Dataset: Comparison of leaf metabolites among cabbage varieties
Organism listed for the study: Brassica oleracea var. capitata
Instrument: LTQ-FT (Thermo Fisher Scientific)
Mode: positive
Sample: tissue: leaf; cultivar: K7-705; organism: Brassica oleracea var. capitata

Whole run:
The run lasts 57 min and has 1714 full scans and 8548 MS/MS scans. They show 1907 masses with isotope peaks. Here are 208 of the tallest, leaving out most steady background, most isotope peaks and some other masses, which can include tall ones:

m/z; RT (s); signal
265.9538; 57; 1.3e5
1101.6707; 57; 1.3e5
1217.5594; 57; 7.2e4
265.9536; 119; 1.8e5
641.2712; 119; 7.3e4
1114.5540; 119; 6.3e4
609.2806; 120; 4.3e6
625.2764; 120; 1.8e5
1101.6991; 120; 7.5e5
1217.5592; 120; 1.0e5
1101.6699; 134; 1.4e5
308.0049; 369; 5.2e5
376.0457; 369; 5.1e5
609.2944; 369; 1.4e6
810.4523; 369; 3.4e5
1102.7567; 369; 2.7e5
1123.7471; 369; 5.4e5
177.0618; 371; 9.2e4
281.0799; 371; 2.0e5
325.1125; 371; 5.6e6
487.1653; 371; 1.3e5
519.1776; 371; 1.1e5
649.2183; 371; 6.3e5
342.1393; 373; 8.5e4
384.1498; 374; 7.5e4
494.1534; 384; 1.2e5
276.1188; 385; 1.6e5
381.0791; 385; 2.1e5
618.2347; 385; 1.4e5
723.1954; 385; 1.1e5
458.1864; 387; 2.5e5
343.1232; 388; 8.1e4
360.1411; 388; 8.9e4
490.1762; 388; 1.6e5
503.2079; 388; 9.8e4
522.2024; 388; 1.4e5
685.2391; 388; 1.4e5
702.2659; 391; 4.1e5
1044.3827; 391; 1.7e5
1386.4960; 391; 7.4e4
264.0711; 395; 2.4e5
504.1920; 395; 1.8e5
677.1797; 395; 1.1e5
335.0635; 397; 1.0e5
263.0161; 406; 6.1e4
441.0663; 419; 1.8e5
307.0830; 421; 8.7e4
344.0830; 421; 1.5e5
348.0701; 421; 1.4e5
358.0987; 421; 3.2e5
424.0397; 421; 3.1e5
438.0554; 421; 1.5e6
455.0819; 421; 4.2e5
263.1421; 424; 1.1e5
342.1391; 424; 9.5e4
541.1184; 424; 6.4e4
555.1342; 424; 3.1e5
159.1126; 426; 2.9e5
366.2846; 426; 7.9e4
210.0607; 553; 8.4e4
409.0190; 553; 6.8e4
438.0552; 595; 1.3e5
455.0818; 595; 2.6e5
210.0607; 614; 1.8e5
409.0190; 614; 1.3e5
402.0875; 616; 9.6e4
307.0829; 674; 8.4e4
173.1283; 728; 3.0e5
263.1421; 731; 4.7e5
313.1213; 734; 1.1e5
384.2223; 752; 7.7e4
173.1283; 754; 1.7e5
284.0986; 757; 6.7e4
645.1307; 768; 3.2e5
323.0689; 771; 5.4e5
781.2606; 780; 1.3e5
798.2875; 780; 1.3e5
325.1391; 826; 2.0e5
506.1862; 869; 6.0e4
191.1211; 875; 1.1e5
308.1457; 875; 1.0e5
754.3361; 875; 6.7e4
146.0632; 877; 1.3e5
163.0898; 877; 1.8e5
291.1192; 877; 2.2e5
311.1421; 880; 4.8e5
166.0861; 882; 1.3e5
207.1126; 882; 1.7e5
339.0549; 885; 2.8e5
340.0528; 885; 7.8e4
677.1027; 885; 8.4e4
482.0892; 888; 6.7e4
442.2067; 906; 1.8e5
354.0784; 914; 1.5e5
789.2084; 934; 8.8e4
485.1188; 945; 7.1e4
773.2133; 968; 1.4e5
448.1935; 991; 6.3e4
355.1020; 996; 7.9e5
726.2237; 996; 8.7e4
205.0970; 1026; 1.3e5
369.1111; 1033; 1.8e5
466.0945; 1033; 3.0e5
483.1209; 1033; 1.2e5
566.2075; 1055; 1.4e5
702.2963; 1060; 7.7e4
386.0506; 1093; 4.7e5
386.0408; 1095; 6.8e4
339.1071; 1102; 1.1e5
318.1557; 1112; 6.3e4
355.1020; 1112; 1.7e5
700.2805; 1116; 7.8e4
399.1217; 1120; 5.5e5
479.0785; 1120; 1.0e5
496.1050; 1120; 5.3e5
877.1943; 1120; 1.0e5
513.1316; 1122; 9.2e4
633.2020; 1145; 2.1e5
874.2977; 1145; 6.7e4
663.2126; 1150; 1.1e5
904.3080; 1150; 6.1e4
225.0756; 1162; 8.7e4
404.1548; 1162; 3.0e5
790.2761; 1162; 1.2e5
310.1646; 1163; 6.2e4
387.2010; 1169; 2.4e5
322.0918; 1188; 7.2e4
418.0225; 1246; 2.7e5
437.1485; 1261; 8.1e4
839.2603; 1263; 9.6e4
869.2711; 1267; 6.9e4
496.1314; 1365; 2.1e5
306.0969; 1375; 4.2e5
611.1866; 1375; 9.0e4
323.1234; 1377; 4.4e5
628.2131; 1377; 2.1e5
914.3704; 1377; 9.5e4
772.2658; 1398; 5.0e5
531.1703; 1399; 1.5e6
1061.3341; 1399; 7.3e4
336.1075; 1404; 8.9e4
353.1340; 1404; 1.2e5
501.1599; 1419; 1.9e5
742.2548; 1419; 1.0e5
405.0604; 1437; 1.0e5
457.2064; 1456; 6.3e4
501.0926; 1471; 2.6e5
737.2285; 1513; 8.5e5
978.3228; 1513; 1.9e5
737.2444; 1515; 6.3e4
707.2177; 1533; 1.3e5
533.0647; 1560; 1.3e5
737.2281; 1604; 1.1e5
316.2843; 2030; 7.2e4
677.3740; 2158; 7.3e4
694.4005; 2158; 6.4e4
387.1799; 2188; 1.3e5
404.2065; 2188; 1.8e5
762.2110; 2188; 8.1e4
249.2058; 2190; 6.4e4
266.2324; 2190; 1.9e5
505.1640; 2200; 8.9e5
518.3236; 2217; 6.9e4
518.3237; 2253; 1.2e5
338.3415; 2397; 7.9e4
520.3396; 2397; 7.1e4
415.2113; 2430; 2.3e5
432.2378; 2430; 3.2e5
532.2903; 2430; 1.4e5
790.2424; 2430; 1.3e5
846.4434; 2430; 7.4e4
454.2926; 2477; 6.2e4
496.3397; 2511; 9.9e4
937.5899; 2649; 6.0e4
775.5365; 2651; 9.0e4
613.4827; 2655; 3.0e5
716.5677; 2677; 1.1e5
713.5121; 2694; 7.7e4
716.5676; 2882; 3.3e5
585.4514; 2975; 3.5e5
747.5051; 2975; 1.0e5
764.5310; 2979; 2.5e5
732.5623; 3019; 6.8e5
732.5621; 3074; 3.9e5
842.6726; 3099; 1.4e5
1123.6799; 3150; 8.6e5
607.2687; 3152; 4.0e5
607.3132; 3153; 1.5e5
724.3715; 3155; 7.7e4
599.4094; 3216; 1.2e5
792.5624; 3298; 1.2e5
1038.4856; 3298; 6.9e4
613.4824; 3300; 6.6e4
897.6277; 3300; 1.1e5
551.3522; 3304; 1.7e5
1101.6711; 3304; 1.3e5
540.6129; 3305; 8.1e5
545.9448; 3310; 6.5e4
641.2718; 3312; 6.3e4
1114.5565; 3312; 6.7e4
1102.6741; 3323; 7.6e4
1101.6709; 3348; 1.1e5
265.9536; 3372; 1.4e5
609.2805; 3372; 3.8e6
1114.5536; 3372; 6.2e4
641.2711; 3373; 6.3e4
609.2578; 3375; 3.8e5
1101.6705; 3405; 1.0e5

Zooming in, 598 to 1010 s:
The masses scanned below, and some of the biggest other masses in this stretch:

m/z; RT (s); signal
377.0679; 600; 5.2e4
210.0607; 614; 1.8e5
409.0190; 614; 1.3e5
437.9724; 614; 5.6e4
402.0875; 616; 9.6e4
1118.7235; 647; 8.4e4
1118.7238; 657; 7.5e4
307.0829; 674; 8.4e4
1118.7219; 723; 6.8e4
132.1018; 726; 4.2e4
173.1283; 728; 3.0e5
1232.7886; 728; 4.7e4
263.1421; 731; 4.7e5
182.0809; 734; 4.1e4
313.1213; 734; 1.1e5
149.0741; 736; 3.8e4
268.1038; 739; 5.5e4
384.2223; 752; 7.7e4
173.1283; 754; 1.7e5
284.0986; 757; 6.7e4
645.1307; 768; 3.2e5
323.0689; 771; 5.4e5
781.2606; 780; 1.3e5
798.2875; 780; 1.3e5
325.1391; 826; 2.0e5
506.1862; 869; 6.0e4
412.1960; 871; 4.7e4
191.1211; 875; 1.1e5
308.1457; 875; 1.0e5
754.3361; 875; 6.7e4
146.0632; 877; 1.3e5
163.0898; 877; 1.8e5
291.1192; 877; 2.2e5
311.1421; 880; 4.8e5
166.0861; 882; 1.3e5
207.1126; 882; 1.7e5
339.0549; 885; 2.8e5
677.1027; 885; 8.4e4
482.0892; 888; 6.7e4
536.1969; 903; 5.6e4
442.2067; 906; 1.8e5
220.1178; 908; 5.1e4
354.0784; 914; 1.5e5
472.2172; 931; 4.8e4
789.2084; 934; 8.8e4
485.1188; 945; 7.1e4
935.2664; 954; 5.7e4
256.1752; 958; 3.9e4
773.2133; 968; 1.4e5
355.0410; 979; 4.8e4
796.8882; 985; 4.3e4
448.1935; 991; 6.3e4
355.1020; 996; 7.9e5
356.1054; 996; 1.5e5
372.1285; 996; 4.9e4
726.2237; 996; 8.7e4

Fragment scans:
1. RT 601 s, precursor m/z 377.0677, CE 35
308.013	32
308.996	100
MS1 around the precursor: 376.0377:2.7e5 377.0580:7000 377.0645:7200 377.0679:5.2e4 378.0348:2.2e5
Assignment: Reads as inorganic or metal-containing ion. A better scan would help confirm this. The spectrum may be mixed.

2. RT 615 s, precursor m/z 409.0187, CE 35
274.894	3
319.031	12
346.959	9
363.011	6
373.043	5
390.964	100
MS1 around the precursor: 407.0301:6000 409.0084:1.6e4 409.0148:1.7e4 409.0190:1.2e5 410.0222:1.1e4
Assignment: Reads as inorganic or metal-containing ion. A better scan would help confirm this.

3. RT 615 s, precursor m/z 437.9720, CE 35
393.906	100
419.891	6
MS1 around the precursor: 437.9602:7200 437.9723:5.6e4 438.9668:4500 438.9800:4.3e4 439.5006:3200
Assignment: Reads as inorganic or metal-containing ion. A better scan would help confirm this.

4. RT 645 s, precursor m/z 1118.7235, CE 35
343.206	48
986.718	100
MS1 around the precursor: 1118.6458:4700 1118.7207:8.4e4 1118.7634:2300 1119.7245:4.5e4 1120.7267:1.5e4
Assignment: Ion formula probably C60H96N9O11+. Another ion of the same compound would help confirm this.

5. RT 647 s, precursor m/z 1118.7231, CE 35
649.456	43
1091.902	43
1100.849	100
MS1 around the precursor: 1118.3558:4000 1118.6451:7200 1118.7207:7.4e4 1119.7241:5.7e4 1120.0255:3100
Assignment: Ion formula probably C60H96N9O11+. Another ion of the same compound would help confirm this. Some main peaks are unassigned, so the spectrum may be mixed.

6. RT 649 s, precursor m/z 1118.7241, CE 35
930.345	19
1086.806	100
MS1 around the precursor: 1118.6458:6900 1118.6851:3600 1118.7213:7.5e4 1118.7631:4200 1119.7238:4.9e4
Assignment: Ion formula probably C60H96N9O11+. Another ion of the same compound would help confirm this. Some main peaks are unassigned, so the spectrum may be mixed.

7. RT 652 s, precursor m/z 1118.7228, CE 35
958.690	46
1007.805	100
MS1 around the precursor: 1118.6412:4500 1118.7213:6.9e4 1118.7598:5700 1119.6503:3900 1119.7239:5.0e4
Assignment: Ion formula probably C60H96N9O11+. Another ion of the same compound would help confirm this. Some main peaks are unassigned, so the spectrum may be mixed.

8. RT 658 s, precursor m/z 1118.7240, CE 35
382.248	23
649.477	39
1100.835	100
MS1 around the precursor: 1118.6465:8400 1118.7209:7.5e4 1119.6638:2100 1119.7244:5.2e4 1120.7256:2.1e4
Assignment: Ion formula probably C60H96N9O11+. Another ion of the same compound would help confirm this. Some main peaks are unassigned, so the spectrum may be mixed.

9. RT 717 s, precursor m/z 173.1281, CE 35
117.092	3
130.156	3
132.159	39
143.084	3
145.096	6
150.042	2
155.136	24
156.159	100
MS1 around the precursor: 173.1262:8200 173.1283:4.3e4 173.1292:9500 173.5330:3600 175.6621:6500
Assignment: The ion is C8H17N2O2+. A better scan would help confirm this. Some main peaks are unassigned, so the spectrum may be mixed.

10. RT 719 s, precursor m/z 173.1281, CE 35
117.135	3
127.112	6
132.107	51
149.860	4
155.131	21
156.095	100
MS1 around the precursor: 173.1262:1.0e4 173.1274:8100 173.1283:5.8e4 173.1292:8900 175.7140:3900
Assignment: The ion is C8H17N2O2+. A better scan would help confirm this. Some main peaks are unassigned, so the spectrum may be mixed.

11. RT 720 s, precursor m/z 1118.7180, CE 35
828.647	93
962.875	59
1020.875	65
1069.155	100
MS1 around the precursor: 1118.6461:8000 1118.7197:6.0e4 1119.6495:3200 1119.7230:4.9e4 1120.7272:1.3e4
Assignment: Ion formula probably C60H96N9O11+. Another ion of the same compound would help confirm this. Some main peaks are unassigned, so the spectrum may be mixed.

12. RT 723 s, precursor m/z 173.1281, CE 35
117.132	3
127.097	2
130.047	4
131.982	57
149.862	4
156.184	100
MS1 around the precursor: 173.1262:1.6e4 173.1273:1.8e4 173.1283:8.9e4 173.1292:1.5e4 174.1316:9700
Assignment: The ion is C8H17N2O2+. A better scan would help confirm this. Some main peaks are unassigned, so the spectrum may be mixed.

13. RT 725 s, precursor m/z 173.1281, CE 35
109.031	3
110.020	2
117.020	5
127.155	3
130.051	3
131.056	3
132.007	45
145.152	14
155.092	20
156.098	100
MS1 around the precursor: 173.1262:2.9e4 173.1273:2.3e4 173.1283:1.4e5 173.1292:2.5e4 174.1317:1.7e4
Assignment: The ion is C8H17N2O2+. A better scan would help confirm this.

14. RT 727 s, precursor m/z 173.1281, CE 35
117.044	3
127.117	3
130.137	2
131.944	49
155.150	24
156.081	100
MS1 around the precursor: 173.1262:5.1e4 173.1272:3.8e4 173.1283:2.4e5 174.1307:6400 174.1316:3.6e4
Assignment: Ion formula probably C8H17N2O2+. A better scan would help confirm this. Some main peaks are unassigned, so the spectrum may be mixed.

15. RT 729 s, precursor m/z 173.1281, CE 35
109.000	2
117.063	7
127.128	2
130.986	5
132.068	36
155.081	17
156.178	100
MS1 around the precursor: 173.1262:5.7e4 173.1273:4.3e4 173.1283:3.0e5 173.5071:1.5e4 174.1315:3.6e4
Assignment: The ion is C8H17N2O2+. A better scan would help confirm this. Some main peaks are unassigned, so the spectrum may be mixed.

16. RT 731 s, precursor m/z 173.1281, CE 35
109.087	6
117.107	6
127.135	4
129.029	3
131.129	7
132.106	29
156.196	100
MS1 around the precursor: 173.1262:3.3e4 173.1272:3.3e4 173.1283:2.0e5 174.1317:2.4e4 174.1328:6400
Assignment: Ion formula probably C8H17N2O2+. A better scan would help confirm this. Some main peaks are unassigned, so the spectrum may be mixed.

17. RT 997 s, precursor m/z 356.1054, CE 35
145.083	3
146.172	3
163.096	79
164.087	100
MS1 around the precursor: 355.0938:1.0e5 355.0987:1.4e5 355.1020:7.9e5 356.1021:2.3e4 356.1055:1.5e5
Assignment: The ion is C16H19O9+. The selected precursor is its M+1 isotope peak.

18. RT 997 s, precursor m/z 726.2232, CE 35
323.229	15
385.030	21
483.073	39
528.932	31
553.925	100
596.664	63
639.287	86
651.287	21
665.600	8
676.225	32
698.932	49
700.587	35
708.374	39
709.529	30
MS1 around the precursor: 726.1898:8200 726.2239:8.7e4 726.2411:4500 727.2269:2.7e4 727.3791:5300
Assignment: The ion is C32H40NO18+. Another ion of the same compound would help confirm this. Some main peaks are unassigned, so the spectrum may be mixed.

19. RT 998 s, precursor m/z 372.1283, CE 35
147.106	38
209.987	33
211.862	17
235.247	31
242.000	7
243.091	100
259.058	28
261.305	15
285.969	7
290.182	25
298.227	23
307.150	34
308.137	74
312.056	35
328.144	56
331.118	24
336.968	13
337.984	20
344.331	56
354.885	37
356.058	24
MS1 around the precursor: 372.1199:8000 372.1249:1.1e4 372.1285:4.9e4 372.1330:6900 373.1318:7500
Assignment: The ion is C16H22NO9+. Another ion of the same compound would help confirm this. Some main peaks are unassigned, so the spectrum may be mixed.

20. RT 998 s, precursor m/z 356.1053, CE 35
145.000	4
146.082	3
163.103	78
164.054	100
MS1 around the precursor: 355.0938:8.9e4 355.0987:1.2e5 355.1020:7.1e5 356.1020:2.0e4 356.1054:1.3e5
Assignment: Ion formula probably C16H19O9+. The selected precursor is its M+1 isotope peak.

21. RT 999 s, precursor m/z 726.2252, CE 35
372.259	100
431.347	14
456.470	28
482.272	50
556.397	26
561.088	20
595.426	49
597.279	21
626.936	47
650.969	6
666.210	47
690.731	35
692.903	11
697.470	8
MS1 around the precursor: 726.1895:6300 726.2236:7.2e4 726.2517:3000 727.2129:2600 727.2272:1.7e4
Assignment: The ion is C32H40NO18+. Another ion of the same compound would help confirm this. Some main peaks are unassigned, so the spectrum may be mixed.

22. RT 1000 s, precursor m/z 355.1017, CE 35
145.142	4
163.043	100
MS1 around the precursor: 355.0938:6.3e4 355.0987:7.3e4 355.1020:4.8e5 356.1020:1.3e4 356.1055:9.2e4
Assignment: The ion is C16H19O9+. A better scan would help confirm this.

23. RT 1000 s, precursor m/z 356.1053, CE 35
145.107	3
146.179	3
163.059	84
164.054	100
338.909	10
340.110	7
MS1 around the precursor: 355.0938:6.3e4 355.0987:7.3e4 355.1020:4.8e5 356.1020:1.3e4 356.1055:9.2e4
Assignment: The ion is C16H19O9+. The selected precursor is its M+1 isotope peak.

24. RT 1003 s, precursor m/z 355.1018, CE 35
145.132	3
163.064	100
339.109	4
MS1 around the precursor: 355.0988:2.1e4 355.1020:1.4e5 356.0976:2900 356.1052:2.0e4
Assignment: The ion is C16H19O9+. A better scan would help confirm this. Some main peaks are unassigned, so the spectrum may be mixed.

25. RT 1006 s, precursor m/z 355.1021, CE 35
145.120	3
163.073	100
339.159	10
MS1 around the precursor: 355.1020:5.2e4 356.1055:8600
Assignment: The ion is C16H19O9+. A better scan would help confirm this. Some main peaks are unassigned, so the spectrum may be mixed.

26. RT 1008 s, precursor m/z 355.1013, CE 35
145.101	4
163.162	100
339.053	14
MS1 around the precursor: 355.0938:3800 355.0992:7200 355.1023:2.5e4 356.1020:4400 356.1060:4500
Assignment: The ion is C16H19O9+. A better scan would help confirm this. Some main peaks are unassigned, so the spectrum may be mixed.

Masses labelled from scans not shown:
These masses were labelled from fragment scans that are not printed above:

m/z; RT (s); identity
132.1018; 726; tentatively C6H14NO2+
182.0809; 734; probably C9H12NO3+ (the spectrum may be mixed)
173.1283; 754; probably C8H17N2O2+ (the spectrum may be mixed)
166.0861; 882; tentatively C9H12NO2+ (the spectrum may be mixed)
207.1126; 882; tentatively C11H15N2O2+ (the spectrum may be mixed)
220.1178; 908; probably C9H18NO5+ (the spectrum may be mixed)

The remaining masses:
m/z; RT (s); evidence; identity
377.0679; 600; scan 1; probably an inorganic or metal-containing ion
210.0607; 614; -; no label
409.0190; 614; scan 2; probably an inorganic or metal-containing ion
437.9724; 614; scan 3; probably an inorganic or metal-containing ion
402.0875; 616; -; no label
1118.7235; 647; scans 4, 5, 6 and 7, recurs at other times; tentatively C60H96N9O11+ (perhaps background, or a peak's tail)
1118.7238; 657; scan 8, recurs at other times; tentatively C60H96N9O11+ (the spectrum may be mixed) (perhaps background, or a peak's tail)
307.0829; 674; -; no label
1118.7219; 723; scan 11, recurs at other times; tentatively C60H96N9O11+ (the spectrum may be mixed) (perhaps background, or a peak's tail)
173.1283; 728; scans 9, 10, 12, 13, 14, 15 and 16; probably C8H17N2O2+ (the spectrum may be mixed)
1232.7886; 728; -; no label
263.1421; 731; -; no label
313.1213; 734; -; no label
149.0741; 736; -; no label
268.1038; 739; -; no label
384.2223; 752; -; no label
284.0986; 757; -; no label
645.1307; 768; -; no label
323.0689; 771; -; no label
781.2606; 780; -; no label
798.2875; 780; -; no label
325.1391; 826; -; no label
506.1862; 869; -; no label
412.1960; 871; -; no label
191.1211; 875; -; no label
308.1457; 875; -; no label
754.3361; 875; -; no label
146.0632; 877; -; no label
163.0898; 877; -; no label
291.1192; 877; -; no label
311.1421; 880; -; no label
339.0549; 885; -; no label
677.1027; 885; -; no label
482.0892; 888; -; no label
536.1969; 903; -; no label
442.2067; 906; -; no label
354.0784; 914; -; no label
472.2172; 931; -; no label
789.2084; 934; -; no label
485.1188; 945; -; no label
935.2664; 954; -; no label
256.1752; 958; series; probably a PEG-type polymer or detergent, in a series 44.026 Da apart in neutral mass
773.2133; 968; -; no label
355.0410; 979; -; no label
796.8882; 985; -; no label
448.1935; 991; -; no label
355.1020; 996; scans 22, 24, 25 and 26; probably C16H19O9+
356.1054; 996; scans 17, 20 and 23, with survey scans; probably an isotope peak of 355.1020
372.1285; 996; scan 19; probably C16H22NO9+ (the spectrum may be mixed)
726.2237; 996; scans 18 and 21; probably C32H40NO18+ (the spectrum may be mixed)